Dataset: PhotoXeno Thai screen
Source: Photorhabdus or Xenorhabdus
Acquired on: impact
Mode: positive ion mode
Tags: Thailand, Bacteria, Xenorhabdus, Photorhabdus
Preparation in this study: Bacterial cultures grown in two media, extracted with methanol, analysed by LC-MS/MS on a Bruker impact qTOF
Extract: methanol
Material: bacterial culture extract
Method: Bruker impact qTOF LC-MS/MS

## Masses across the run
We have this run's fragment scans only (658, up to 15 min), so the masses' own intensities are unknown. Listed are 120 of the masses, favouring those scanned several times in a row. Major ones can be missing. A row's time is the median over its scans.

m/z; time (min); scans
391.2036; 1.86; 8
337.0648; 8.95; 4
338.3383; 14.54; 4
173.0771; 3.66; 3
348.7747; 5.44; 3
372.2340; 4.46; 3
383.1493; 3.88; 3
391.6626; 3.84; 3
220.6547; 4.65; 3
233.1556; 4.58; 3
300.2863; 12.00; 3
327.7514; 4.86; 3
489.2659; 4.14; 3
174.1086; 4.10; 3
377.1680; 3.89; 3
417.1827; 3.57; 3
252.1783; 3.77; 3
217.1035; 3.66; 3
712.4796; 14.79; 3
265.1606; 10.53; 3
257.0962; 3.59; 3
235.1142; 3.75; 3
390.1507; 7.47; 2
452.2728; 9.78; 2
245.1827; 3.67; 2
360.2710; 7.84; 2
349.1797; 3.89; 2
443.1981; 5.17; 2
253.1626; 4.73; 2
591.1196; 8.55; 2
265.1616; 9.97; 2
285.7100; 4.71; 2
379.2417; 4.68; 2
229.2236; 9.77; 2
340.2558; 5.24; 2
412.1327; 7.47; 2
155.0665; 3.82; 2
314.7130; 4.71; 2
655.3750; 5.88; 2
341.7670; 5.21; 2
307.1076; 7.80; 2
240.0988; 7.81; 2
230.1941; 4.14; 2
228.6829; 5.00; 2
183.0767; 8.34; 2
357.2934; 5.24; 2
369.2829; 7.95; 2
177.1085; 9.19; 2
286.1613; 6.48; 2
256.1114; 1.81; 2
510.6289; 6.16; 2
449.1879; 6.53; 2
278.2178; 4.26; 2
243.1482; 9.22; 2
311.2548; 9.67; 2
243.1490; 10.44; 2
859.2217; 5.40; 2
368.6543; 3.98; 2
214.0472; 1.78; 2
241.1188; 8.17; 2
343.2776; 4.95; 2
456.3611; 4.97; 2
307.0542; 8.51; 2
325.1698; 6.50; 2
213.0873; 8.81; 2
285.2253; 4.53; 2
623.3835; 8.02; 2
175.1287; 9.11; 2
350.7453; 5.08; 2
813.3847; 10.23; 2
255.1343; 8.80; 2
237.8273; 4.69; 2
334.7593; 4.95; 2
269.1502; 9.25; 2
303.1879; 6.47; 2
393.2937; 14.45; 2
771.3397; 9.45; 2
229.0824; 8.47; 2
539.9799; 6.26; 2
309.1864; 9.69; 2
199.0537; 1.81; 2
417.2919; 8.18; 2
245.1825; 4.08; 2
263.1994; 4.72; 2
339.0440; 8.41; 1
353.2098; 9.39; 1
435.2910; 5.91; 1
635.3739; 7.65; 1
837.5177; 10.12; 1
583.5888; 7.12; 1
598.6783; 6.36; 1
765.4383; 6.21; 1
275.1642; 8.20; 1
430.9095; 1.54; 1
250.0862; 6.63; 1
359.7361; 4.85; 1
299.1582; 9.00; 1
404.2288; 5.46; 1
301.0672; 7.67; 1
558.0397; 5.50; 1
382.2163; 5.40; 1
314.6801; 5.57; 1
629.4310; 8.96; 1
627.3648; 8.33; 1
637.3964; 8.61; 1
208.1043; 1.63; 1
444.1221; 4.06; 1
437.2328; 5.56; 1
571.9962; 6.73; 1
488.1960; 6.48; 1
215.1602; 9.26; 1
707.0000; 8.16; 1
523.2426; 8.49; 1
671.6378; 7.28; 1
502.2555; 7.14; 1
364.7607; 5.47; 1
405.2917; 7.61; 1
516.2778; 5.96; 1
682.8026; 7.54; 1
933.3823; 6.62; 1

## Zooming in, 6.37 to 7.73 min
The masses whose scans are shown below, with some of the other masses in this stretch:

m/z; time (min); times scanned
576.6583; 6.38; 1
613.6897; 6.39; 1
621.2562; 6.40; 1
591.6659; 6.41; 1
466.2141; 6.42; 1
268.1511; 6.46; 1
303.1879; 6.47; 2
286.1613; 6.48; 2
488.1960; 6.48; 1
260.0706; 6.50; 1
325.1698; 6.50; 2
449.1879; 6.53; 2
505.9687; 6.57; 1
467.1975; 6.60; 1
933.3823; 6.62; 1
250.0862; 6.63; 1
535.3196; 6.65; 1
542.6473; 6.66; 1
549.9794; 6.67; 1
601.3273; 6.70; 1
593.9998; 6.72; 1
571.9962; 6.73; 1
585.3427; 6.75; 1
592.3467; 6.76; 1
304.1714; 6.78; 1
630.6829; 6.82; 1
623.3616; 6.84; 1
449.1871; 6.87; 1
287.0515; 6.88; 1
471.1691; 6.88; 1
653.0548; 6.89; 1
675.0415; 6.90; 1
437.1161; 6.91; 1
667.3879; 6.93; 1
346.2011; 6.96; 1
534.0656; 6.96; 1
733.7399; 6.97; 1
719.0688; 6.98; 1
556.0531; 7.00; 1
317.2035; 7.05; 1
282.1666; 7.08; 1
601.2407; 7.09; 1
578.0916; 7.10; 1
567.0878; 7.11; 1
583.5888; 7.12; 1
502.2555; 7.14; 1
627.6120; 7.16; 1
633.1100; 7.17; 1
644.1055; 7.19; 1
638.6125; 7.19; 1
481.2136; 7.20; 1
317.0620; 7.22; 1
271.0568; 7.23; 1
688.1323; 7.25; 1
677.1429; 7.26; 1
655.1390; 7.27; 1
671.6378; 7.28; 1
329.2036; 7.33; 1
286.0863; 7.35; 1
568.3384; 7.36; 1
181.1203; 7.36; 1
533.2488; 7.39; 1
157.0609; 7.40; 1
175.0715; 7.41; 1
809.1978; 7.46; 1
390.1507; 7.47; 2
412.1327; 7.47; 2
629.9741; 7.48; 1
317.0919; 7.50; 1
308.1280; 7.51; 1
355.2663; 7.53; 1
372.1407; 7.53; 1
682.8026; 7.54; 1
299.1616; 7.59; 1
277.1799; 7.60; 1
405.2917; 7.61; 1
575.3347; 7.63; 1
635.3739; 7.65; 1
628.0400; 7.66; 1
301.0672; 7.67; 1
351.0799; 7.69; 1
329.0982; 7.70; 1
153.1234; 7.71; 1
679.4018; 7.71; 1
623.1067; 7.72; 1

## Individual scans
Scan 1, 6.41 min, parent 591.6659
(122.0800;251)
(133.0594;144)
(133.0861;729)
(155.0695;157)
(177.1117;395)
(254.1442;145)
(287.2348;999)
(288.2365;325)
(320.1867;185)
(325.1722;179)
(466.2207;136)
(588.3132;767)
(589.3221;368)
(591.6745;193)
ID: Fragments with one fitting formula: 122.0800 C4H12NO3+.

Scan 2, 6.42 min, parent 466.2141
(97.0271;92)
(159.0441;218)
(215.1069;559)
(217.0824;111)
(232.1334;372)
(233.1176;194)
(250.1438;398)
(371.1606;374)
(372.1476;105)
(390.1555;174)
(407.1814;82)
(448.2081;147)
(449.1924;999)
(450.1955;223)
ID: Tentatively CC(=O)NC1CC(=O)OC1C(O)C(=O)NC(CC(C)C)C1Cc2cccc(O)c2C(=O)O1 or a related isomer (C22H28N2O8, [M+NH4]+).
Peak formulas, by exact mass: m/z 449.1924 C22H29N2O8+ (NH3 lost); m/z 448.2081 C22H30N3O7+ (H2O lost); m/z 407.1814 C20H27N2O7+ (C2H5NO lost); m/z 390.1555 C20H24NO7+ (C2H8N2O lost); m/z 371.1606 C20H23N2O5+; m/z 250.1438 C14H20NO3+; m/z 233.1176 C14H17O3+; m/z 232.1334 C14H18NO2+; m/z 215.1069 C14H15O2+; m/z 159.0441 C10H7O2+; m/z 97.0271 C5H5O2+
Possible structures (probability): 0.38 CC(=O)NC1CC(=O)OC1C(O)C(=O)NC(CC(C)C)C1Cc2cccc(O)c2C(=O)O1 as [M+NH4]+; 0.14 CC(=O)NC(CC(N)=O)C(O)C(O)C(=O)NC(CC(C)C)C1Cc2cccc(O)c2C(=O)O1 as [M+H]+; 0.48 none of these

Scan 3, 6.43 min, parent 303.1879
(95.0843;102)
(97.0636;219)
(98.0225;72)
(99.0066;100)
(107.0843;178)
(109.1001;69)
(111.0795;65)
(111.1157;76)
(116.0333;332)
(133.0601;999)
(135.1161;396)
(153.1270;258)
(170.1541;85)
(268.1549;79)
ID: Ion C14H27N2O5+, likely [M+H]+ of C14H26N2O5; structure open. Likely class: Carboxylic acids and derivatives.
Peak formulas, by exact mass: m/z 268.1549 C14H22NO4+ (H2O + NH3 lost); m/z 170.1541 C10H20NO+; m/z 153.1270 C10H17O+; m/z 135.1161 C10H15+; m/z 133.0601 C4H9N2O3+; m/z 116.0333 C4H6NO3+; m/z 111.1157 C8H15+; m/z 111.0795 C7H11O+; m/z 109.1001 C8H13+; m/z 107.0843 C8H11+; m/z 99.0066 C4H3O3+; m/z 98.0225 C4H4NO2+; m/z 97.0636 C6H9O+; m/z 95.0843 C7H11+

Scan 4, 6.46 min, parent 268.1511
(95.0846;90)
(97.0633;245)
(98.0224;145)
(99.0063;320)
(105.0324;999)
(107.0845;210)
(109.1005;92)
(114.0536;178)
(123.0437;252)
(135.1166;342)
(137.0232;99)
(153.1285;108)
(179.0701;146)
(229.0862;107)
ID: Formula candidates: C14H22NO4+ 0.81. Under C14H22NO4+: assigned product ions: 179.0701 C10H11O3+, 137.0232 C7H5O3+, 135.1166 C10H15+, 123.0437 C7H7O2+, 114.0536 C5H8NO2+, 109.1005 C8H13+, 107.0845 C8H11+, 105.0324 C7H5O+, 99.0063 C4H3O3+, 98.0224 C4H4NO2+, 97.0633 C6H9O+, 95.0846 C7H11+.

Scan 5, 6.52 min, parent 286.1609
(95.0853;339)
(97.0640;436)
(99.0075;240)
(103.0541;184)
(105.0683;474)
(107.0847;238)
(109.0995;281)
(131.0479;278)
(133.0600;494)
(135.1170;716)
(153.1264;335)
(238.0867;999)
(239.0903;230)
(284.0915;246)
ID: Ion formula probably C14H24NO5+. This ion alone may not settle the call.
Peak formulas, by exact mass: m/z 153.1264 C10H17O+; m/z 135.1170 C10H15+; m/z 131.0479 C9H7O+; m/z 109.0995 C8H13+; m/z 107.0847 C8H11+; m/z 105.0683 C8H9+; m/z 103.0541 C8H7+; m/z 99.0075 C4H3O3+; m/z 97.0640 C6H9O+; m/z 95.0853 C7H11+

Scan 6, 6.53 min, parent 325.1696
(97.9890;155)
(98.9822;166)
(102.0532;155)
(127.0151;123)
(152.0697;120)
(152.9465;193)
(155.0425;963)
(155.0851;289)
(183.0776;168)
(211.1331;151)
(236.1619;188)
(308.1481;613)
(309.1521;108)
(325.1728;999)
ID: Elutes with scan 3, and together they fit one molecule, C14H26N2O5, as [M+H]+ there and [M+Na]+ here. That would make the ion C14H26N2NaO5+.
Peak formulas, by exact mass: m/z 325.1728 precursor; m/z 308.1481 C14H23NNaO5+ (NH3 lost); m/z 211.1331 C12H19O3+; m/z 155.0851 C12H11+; m/z 152.0697 C8H10NO2+; m/z 102.0532 C4H8NO2+
Possible structures for C14H26N2O5 [M+Na]+ (probability): 0.15 3-hydroxydecanoyl asparagine, CCCCCCCC(O)CC(=O)NC(CC(N)=O)C(=O)O (in silico); 0.85 none of these

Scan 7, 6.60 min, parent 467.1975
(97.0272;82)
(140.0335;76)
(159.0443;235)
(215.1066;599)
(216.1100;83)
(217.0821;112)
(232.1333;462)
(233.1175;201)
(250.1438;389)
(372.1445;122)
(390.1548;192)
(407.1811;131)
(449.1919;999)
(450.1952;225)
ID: Ion C22H31N2O9+, likely [M+H]+ of C22H30N2O9; structure open.
Peak formulas, by exact mass: m/z 449.1919 C22H29N2O8+ (H2O lost); m/z 407.1811 C20H27N2O7+ (C2H4O2 lost); m/z 390.1548 C20H24NO7+ (C2H7NO2 lost); m/z 372.1445 C20H22NO6+; m/z 250.1438 C14H20NO3+; m/z 233.1175 C14H17O3+; m/z 232.1333 C14H18NO2+; m/z 215.1066 C14H15O2+; m/z 159.0443 C10H7O2+; m/z 140.0335 C6H6NO3+; m/z 97.0272 C5H5O2+

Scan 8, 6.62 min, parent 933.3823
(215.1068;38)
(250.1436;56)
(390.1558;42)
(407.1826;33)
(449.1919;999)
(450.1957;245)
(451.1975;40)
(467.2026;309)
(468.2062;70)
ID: Appears at about the same time as scan 7, and together they fit one molecule, C22H30N2O9, as [M+H]+ there and [2M+H]+ here. So this ion is probably C44H61N4O18+.
Peak formulas, by exact mass: m/z 250.1436 C14H20NO3+
Possible structures for C22H30N2O9 [2M+H]+ (probability): 0.15 CC(=O)NC(CC(=O)O)C(O)C(O)C(=O)NC(CC(C)C)C1Cc2cccc(O)c2C(=O)O1 (in silico); 0.85 none of these

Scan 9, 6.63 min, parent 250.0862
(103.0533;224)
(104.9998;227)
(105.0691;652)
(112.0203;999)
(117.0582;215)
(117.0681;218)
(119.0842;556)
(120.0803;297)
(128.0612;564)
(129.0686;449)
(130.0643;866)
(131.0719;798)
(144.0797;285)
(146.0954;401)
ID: Ion C13H16NO2S+, likely [M+H]+ of C13H15NO2S; structure open.
Peak formulas, by exact mass: m/z 146.0954 C10H12N+; m/z 144.0797 C10H10N+; m/z 130.0643 C9H8N+; m/z 129.0686 C10H9+; m/z 120.0803 C8H10N+; m/z 119.0842 C9H11+; m/z 117.0681 C9H9+; m/z 112.0203 C5H6NS+; m/z 105.0691 C8H9+; m/z 104.9998 C3H5O2S+; m/z 103.0533 C8H7+

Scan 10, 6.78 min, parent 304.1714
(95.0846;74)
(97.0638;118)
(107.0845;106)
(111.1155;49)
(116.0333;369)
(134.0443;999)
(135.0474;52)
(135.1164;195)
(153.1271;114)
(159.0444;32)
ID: Ion C14H26NO6+, likely [M+H]+ of C14H25NO6; structure open. Likely class: Carboxylic acids and derivatives.
Peak formulas, by exact mass: m/z 153.1271 C10H17O+; m/z 135.1164 C10H15+; m/z 134.0443 C4H8NO4+; m/z 116.0333 C4H6NO3+; m/z 111.1155 C8H15+; m/z 107.0845 C8H11+; m/z 97.0638 C6H9O+; m/z 95.0846 C7H11+
Possible structures for C14H25NO6 [M+H]+ (probability): 0.15 3-hydroxydecanoyl aspartic acid, CCCCCCCC(O)CC(=O)NC(CC(=O)O)C(=O)O (in silico); 0.85 none of these

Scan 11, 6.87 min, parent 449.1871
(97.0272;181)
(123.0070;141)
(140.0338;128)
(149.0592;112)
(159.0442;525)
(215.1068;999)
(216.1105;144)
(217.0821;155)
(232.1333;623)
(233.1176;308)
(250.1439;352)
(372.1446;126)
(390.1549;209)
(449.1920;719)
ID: Tentatively CC(=O)NC1CC(=O)OC1C(O)C(=O)NC(CC(C)C)C1Cc2cccc(O)c2C(=O)O1 or a related isomer (C22H28N2O8, [M+H]+).
Peak formulas, by exact mass: m/z 449.1920 precursor; m/z 390.1549 C20H24NO7+ (C2H5NO lost); m/z 372.1446 C20H22NO6+ (C2H7NO2 lost); m/z 250.1439 C14H20NO3+; m/z 233.1176 C14H17O3+; m/z 232.1333 C14H18NO2+; m/z 215.1068 C14H15O2+; m/z 159.0442 C10H7O2+; m/z 149.0592 C9H9O2+; m/z 140.0338 C6H6NO3+; m/z 97.0272 C5H5O2+
Possible structures for C22H28N2O8 [M+H]+ (probability): 0.42 CC(=O)NC1CC(=O)OC1C(O)C(=O)NC(CC(C)C)C1Cc2cccc(O)c2C(=O)O1; 0.58 none of these

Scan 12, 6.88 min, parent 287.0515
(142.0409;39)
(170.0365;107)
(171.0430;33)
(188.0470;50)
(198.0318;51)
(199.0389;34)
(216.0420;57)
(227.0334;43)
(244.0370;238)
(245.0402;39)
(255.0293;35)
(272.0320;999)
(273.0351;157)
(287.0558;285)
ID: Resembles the [M+H]+ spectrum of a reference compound (COc1cc(O)c2c(O)c3c(c(O)c2c1)C(=O)C(C)=CC3=O, m/z 301.0707); the precursor differs by -CH2. Likely C15H10O6, observed as [M+H]+. Suggests one CH2 fewer (demethylated form or lower homolog). The link is tentative.
Peak formulas, by exact mass: m/z 287.0558 precursor; m/z 227.0334 C13H7O4+ (C2H4O2 lost)

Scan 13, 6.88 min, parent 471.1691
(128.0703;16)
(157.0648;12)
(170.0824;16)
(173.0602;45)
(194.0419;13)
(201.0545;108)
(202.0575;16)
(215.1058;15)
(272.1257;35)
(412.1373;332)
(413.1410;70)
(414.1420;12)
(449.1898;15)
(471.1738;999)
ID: Comes out with scan 11, and the two masses fit one molecule, C22H28N2O8, as [M+H]+ there and [M+Na]+ here. Tentatively CC(=O)NC1CC(=O)OC1C(O)C(=O)NC(CC(C)C)C1Cc2cccc(O)c2C(=O)O1 (C22H28N2O8, [M+Na]+).
Peak formulas, by exact mass: m/z 471.1738 precursor; m/z 215.1058 C14H15O2+; m/z 201.0545 C12H9O3+; m/z 173.0602 C11H9O2+; m/z 128.0703 C6H10NO2+
Possible structures for C22H28N2O8 [M+Na]+ (probability): 0.64 CC(=O)NC1CC(=O)OC1C(O)C(=O)NC(CC(C)C)C1Cc2cccc(O)c2C(=O)O1; 0.36 none of these

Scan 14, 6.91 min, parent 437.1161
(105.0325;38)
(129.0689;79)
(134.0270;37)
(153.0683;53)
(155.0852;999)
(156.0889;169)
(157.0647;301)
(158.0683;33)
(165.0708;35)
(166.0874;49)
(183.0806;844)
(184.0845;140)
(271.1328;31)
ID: Formula candidates: C19H21N2O10+ 0.20; C20H25N2O5S2+ 0.09.

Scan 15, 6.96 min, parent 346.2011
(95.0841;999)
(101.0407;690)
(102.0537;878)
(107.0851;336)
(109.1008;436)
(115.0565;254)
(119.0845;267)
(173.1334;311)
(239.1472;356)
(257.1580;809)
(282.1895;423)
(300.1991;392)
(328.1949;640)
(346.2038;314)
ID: Formula candidates: C17H32NO4S+ 0.57. If right, neutral C17H31NO4S, [M+H]+. Under C17H32NO4S+: fragments: 328.1949 C17H30NO3S+, 300.1991 C16H30NO2S+, 282.1895 C16H28NOS+, 257.1580 C14H25O2S+, 239.1472 C14H23OS+, 119.0845 C9H11+, 115.0565 C6H11S+, 109.1008 C8H13+, 107.0851 C8H11+, 102.0537 C4H8NO2+, 101.0407 C5H9S+, 95.0841 C7H11+.

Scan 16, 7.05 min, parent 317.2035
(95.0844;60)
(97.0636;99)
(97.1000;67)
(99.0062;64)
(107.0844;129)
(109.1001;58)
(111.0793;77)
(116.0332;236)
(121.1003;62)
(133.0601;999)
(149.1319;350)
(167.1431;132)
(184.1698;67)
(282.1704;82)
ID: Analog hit: FA 11:1 amide of asparagine | [M+H]+ | delta +18.0106 | +H2O. That gives C15H29N2O5+. Treat the relationship as a lead only.
Peak formulas, by exact mass: m/z 282.1704 C15H24NO4+ (H2O + NH3 lost); m/z 184.1698 C11H22NO+; m/z 167.1431 C11H19O+; m/z 149.1319 C11H17+; m/z 133.0601 C4H9N2O3+; m/z 121.1003 C9H13+; m/z 116.0332 C4H6NO3+; m/z 111.0793 C7H11O+; m/z 107.0844 C8H11+; m/z 99.0062 C4H3O3+; m/z 97.0636 C6H9O+; m/z 95.0844 C7H11+

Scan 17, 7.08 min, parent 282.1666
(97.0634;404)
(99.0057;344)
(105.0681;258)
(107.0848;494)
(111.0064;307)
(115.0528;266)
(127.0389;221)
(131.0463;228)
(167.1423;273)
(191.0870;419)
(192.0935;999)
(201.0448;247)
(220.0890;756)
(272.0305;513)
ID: Ion formula probably C15H24NO4+.
Peak formulas, by exact mass: m/z 167.1423 C11H19O+; m/z 127.0389 C6H7O3+; m/z 115.0528 C9H7+; m/z 111.0064 C5H3O3+; m/z 107.0848 C8H11+; m/z 105.0681 C8H9+; m/z 99.0057 C4H3O3+; m/z 97.0634 C6H9O+

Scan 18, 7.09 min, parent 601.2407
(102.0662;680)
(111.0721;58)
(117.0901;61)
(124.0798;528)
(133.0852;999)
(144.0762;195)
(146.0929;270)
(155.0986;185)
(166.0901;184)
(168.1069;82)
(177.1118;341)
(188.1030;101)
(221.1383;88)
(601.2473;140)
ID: Ion formula probably C26H42NaO14+. This ion alone may not settle the call.
Peak formulas, by exact mass: m/z 601.2473 precursor; m/z 221.1383 C10H21O5+; m/z 177.1118 C8H17O4+; m/z 133.0852 C6H13O3+; m/z 117.0901 C6H13O2+

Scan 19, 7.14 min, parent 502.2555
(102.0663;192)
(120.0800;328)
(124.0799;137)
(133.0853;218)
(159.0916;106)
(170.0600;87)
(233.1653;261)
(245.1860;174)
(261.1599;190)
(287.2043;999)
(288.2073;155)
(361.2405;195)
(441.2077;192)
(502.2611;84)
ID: Ion formula probably C26H36N3O7+. This ion alone may not settle the call.
Peak formulas, by exact mass: m/z 233.1653 C14H21N2O+; m/z 170.0600 C11H8NO+; m/z 159.0916 C10H11N2+; m/z 120.0800 C8H10N+; m/z 102.0663 C3H8N3O+

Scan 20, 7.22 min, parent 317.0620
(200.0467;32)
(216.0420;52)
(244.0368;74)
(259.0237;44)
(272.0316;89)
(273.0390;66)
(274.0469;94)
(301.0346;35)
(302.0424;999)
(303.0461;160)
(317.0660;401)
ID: The ion is C16H13O7+.
Peak formulas, by exact mass: m/z 317.0660 precursor; m/z 273.0390 C14H9O6+ (C2H4O lost); m/z 259.0237 C13H7O6+ (C3H6O lost)

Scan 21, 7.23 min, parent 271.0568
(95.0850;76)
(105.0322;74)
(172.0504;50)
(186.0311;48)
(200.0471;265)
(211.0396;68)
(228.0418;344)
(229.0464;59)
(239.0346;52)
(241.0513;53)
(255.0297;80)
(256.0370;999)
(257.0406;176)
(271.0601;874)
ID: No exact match. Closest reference: 2-Hydroxy-1-methoxy anthraquinone, COc1c(O)ccc2c1C(=O)c1ccccc1C2=O ([M+H]+ 255.0652), shifted by +15.9949 (+O). So [M+H]+ of C15H10O5. Most simply an extra oxygen (hydroxylated or oxidized form), position undetermined. The scaffold is a hypothesis.
Peak formulas, by exact mass: m/z 271.0601 precursor; m/z 211.0396 C13H7O3+ (C2H4O2 lost); m/z 105.0322 C7H5O+

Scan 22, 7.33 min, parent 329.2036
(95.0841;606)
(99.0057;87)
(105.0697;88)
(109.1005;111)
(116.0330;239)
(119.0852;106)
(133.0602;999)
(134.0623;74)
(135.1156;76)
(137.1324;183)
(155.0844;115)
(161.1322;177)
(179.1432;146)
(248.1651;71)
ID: Fragments with one fitting formula: 137.1324 C10H17+, 116.0330 C4H6NO3+. Formula candidates: C16H29N2O5+ 0.31. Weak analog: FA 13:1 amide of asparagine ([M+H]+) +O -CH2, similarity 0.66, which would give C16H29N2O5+.

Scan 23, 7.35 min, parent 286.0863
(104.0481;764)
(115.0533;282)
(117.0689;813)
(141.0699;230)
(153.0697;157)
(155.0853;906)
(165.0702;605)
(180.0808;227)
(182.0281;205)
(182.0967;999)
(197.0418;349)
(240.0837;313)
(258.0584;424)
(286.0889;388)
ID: Formula candidates: C16H16NO2S+ 0.57. If right, neutral C16H15NO2S, [M+H]+. Under C16H16NO2S+: peaks explained: 258.0584 C14H12NO2S+, 240.0837 C15H14NS+, 197.0418 C13H9S+, 182.0281 C8H8NO2S+, 180.0808 C13H10N+, 165.0702 C13H9+, 155.0853 C12H11+, 153.0697 C12H9+, 141.0699 C11H9+, 117.0689 C9H9+, 115.0533 C9H7+, 104.0481 C7H6N+.

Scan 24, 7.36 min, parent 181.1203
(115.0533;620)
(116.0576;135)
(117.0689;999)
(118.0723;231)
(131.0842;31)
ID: Ion C11H17O2+, likely [M+H]+ of C11H16O2; structure open.
Peak formulas, by exact mass: m/z 117.0689 C9H9+; m/z 115.0533 C9H7+
Possible structures for C11H16O2 [M+H]+ (probability): 0.14 3-(4-methylphenyl)butane-1,3-diol, Cc1ccc(C(C)(O)CCO)cc1; 0.86 none of these

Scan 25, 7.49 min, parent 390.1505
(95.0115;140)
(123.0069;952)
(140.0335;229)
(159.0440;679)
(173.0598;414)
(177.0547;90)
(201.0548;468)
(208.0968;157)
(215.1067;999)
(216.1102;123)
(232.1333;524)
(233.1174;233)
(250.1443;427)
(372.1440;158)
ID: Ion C20H24NO7+, likely [M+H]+ of C20H23NO7; structure open.
Peak formulas, by exact mass: m/z 372.1440 C20H22NO6+ (H2O lost); m/z 250.1443 C14H20NO3+; m/z 233.1174 C14H17O3+; m/z 232.1333 C14H18NO2+; m/z 215.1067 C14H15O2+; m/z 208.0968 C11H14NO3+; m/z 201.0548 C12H9O3+; m/z 177.0547 C10H9O3+; m/z 173.0598 C11H9O2+; m/z 159.0440 C10H7O2+; m/z 140.0335 C6H6NO3+; m/z 95.0115 C5H3O2+
Possible structures for C20H23NO7 [M+H]+ (probability): 0.24 AI-77-F, CC(C)CC(NC(=O)C(O)C1C=CC(=O)O1)C1Cc2cccc(O)c2C(=O)O1; 0.03 CC(C)CC(NC(=O)C=C1C=CC(=O)O1)C(O)Cc1cccc(O)c1C(=O)O (in silico); 0.73 none of these

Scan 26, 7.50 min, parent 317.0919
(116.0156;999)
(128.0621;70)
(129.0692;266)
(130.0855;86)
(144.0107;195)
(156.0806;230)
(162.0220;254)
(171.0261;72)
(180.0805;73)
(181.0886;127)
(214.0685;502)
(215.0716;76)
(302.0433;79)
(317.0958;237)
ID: Formula candidates: C16H17N2O3S+ 0.67. If right, neutral C16H16N2O3S, [M+H]+. Under C16H17N2O3S+: assigned product ions: 214.0685 C13H12NS+, 180.0805 C13H10N+, 171.0261 C11H7S+, 162.0220 C5H8NO3S+, 156.0806 C11H10N+, 144.0107 C5H6NO2S+, 130.0855 C6H12NO2+, 129.0692 C10H9+, 116.0156 C4H6NOS+.

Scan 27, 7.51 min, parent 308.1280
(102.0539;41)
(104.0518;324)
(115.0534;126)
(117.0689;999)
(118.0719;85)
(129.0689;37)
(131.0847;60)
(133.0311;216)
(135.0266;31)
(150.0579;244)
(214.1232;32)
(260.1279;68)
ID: Ion C16H22NO3S+, likely [M+H]+ of C16H21NO3S; structure open.
Peak formulas, by exact mass: m/z 260.1279 C15H18NO3+ (CH4S lost); m/z 150.0579 C5H12NO2S+; m/z 133.0311 C5H9O2S+; m/z 131.0847 C10H11+; m/z 117.0689 C9H9+; m/z 115.0534 C9H7+; m/z 104.0518 C4H10NS+; m/z 102.0539 C4H8NO2+
Possible structures for C16H21NO3S [M+H]+ (probability): 0.19 CSCCC(NC(=O)CCC=Cc1ccccc1)C(=O)O (in silico); 0.81 none of these

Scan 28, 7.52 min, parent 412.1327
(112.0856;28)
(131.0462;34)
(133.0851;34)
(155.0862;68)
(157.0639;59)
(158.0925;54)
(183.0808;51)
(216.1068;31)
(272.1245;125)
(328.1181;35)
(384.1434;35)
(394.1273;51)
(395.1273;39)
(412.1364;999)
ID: Elutes with scan 25, and together they fit one molecule, C20H23NO7, as [M+H]+ there and [M+Na]+ here. So this ion is probably C20H23NNaO7+.
Peak formulas, by exact mass: m/z 412.1364 precursor; m/z 394.1273 C20H21NNaO6+ (H2O lost); m/z 384.1434 C19H23NNaO6+ (CO lost); m/z 328.1181 C18H18NO5+ (C2H5NaO2 lost); m/z 183.0808 C13H11O+; m/z 158.0925 C9H13NNa+; m/z 157.0639 C11H9O+; m/z 155.0862 C12H11+; m/z 133.0851 C6H13O3+; m/z 131.0462 C7H8NaO+
Possible structures for C20H23NO7 [M+Na]+ (probability): 0.48 AI-77-F, CC(C)CC(NC(=O)C(O)C1C=CC(=O)O1)C1Cc2cccc(O)c2C(=O)O1; 0.52 none of these

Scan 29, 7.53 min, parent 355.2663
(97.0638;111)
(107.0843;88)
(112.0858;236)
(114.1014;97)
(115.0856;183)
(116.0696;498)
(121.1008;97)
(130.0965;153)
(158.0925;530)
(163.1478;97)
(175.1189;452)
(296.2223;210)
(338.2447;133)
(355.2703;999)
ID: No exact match. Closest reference: FA 14:1 amide of arginine ([M+H]+ 383.3017), shifted by -28.0313 (-C2H4). Ion C18H35N4O3+, neutral C18H34N4O3. Suggests C2H4 fewer (chain two carbons shorter).
Peak formulas, by exact mass: m/z 355.2703 precursor; m/z 338.2447 C18H32N3O3+ (NH3 lost); m/z 296.2223 C17H30NO3+ (CH5N3 lost); m/z 175.1189 C6H15N4O2+; m/z 163.1478 C12H19+; m/z 158.0925 C6H12N3O2+; m/z 130.0965 C5H12N3O+; m/z 121.1008 C9H13+; m/z 116.0696 C5H10NO2+; m/z 115.0856 C5H11N2O+; m/z 114.1014 C5H12N3+; m/z 112.0858 C5H10N3+; m/z 107.0843 C8H11+

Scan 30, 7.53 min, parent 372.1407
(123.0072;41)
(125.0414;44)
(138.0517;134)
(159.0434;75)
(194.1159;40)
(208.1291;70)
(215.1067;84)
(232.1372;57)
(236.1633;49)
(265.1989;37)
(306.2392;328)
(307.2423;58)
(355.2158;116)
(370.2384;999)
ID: The ion is C20H22NO6+. This ion alone may not settle the call. Some main peaks are unassigned, so the spectrum may be mixed.

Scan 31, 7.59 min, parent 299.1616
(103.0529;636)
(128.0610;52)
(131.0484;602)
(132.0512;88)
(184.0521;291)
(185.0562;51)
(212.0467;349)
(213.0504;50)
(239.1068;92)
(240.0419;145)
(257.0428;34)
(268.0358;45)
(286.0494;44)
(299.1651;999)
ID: Probably not a sample metabolite as such: calcium adduct ion, CaC13H27N2O3+.

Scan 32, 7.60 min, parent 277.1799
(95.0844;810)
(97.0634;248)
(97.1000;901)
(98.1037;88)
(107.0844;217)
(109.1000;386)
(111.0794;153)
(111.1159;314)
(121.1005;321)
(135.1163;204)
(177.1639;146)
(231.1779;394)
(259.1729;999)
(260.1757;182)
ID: Ion C14H29O3S+, likely [M+H]+ of C14H28O3S; structure open. This scan alone may not settle the call.
Peak formulas, by exact mass: m/z 259.1729 C14H27O2S+ (H2O lost); m/z 231.1779 C13H27OS+ (CH2O2 lost); m/z 177.1639 C13H21+; m/z 135.1163 C10H15+; m/z 121.1005 C9H13+; m/z 111.1159 C8H15+; m/z 111.0794 C7H11O+; m/z 109.1000 C8H13+; m/z 107.0844 C8H11+; m/z 97.1000 C7H13+; m/z 97.0634 C6H9O+; m/z 95.0844 C7H11+

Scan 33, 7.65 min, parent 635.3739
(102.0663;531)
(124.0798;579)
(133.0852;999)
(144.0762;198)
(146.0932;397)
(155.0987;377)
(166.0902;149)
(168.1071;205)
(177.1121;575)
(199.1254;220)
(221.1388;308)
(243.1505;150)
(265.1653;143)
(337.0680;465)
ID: Likely HO-PEG14-OH, OCCOCCOCCOCCOCCOCCOCCOCCOCCOCCOCCOCCOCCOCCO or a close isomer (C28H58O15, [M+H]+).
Peak formulas, by exact mass: m/z 265.1653 C12H25O6+; m/z 221.1388 C10H21O5+; m/z 177.1121 C8H17O4+; m/z 133.0852 C6H13O3+
Possible structures for C28H58O15 [M+H]+ (probability): 0.48 HO-PEG14-OH, OCCOCCOCCOCCOCCOCCOCCOCCOCCOCCOCCOCCOCCOCCO; 0.52 none of these

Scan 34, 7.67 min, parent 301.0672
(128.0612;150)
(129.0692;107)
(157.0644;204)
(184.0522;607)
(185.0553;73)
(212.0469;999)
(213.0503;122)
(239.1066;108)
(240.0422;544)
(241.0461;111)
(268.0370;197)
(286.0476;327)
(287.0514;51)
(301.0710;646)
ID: The ion is C16H13O6+.
Peak formulas, by exact mass: m/z 301.0710 precursor; m/z 157.0644 C11H9O+; m/z 129.0692 C10H9+

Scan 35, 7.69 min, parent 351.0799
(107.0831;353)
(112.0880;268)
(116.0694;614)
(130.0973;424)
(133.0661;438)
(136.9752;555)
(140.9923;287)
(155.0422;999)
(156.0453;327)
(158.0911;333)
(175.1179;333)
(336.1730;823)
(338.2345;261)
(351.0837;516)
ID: The ion is C18H16NaO6+. This ion alone may not settle the call. Some main peaks are unassigned, so the spectrum may be mixed.

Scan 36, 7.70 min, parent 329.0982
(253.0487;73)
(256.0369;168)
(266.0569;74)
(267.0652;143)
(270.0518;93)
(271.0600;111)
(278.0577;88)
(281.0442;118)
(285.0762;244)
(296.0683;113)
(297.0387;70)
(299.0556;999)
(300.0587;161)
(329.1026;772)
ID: Level 3: related to the [M+H-H2O]+ ion of Kanakugiol, COc1c(O)c(C(=O)C=Cc2ccccc2)c(OC)c(OC)c1OC, with +O -CH2 (+1.9793 Da). That gives C18H17O6+. The link is tentative.
Peak formulas, by exact mass: m/z 329.1026 precursor; m/z 299.0556 C16H11O6+ (C2H6 lost); m/z 285.0762 C16H13O5+ (C2H4O lost); m/z 281.0442 C16H9O5+; m/z 271.0600 C15H11O5+ (C3H6O lost); m/z 267.0652 C16H11O4+ (C2H6O2 lost); m/z 253.0487 C15H9O4+ (C3H8O2 lost)

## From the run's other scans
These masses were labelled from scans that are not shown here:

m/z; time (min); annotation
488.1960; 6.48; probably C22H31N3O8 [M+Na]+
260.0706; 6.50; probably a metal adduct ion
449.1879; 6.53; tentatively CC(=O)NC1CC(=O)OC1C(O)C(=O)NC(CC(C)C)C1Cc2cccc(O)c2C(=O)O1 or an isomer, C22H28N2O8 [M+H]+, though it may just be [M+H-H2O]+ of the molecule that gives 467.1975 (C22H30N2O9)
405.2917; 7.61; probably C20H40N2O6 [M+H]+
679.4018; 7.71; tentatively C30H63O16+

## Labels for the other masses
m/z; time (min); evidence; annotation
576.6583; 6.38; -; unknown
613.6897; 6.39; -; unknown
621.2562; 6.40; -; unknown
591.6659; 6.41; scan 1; unknown
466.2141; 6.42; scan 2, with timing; tentatively CC(=O)NC1CC(=O)OC1C(O)C(=O)NC(CC(C)C)C1Cc2cccc(O)c2C(=O)O1 or an isomer, C22H28N2O8 [M+NH4]+, though it may just be [M+H]+ of the molecule that gives 488.1960 (C22H31N3O8)
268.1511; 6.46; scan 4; unknown
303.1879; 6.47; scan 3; probably C14H26N2O5 [M+H]+
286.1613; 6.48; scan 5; tentatively C14H24NO5+
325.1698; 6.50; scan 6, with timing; probably [M+Na]+ of the molecule that gives 303.1879 (C14H26N2O5)
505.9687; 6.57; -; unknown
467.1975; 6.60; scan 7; probably C22H30N2O9 [M+H]+
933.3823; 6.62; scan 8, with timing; probably [2M+H]+ of the molecule that gives 467.1975 (C22H30N2O9)
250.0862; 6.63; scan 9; probably C13H15NO2S [M+H]+
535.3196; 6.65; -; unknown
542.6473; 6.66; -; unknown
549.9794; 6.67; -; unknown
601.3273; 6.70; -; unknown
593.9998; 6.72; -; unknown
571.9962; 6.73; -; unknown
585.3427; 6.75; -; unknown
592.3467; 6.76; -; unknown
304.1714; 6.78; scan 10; probably C14H25NO6 [M+H]+
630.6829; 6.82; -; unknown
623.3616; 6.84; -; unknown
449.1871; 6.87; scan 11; tentatively CC(=O)NC1CC(=O)OC1C(O)C(=O)NC(CC(C)C)C1Cc2cccc(O)c2C(=O)O1 or an isomer, C22H28N2O8 [M+H]+
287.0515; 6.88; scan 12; probably C15H10O6 [M+H]+
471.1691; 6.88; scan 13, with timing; probably [M+Na]+ of the molecule that gives 449.1871 (C22H28N2O8)
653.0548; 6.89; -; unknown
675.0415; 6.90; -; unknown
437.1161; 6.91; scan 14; unknown
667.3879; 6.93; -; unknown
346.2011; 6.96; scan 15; unknown
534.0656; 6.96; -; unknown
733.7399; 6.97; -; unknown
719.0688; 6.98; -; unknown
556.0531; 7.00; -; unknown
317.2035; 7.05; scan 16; C15H29N2O5+
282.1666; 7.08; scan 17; tentatively C15H24NO4+
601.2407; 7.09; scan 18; tentatively C26H42NaO14+
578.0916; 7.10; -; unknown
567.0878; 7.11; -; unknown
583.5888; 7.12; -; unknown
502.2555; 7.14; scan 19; tentatively C26H36N3O7+
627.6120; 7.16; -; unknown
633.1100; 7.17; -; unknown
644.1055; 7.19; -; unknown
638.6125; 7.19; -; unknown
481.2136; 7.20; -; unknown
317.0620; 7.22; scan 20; C16H13O7+
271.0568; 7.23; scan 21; probably C15H10O5 [M+H]+
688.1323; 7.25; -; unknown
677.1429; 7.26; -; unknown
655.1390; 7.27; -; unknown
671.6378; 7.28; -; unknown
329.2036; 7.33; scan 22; unknown
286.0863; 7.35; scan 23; unknown
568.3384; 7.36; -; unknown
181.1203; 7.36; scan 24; probably C11H16O2 [M+H]+
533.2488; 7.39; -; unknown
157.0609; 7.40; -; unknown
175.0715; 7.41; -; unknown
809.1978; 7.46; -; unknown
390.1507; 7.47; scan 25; probably C20H23NO7 [M+H]+
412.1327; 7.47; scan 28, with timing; probably [M+Na]+ of the molecule that gives 390.1507 (C20H23NO7)
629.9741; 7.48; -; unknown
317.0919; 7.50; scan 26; unknown
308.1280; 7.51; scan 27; probably C16H21NO3S [M+H]+
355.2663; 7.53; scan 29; probably C18H34N4O3 [M+H]+
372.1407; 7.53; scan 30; probably C20H22NO6+ (the spectrum may be mixed)
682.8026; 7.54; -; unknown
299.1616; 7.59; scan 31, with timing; probably [M+Na]+ of the molecule that gives 277.1799 (C14H28O3S)
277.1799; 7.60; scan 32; probably C14H28O3S [M+H]+
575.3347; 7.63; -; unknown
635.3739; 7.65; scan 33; likely HO-PEG14-OH or an isomer, C28H58O15 [M+H]+, usually a lab contaminant
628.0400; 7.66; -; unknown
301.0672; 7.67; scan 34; C16H13O6+
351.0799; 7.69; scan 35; probably C18H16NaO6+ (the spectrum may be mixed)
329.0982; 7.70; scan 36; C18H17O6+
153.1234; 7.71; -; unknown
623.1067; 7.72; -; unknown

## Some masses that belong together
- At 6.47 min, 2 masses probably come from one molecule, C14H26N2O5: 303.1879 [M+H]+ and 325.1698 [M+Na]+.
- At 6.60 min, 2 masses probably come from one molecule, C22H30N2O9: 467.1975 [M+H]+ and 933.3823 [2M+H]+.
- At 6.87 min, 2 masses probably come from one molecule, tentatively CC(=O)NC1CC(=O)OC1C(O)C(=O)NC(CC(C)C)C1Cc2cccc(O)c2C(=O)O1 or an isomer (C22H28N2O8): 449.1871 [M+H]+ and 471.1691 [M+Na]+.
- At 7.47 min, 2 masses probably come from one molecule, C20H23NO7: 390.1507 [M+H]+ and 412.1327 [M+Na]+.
- At 7.60 min, 2 masses probably come from one molecule, C14H28O3S: 277.1799 [M+H]+ and 299.1616 [M+Na]+.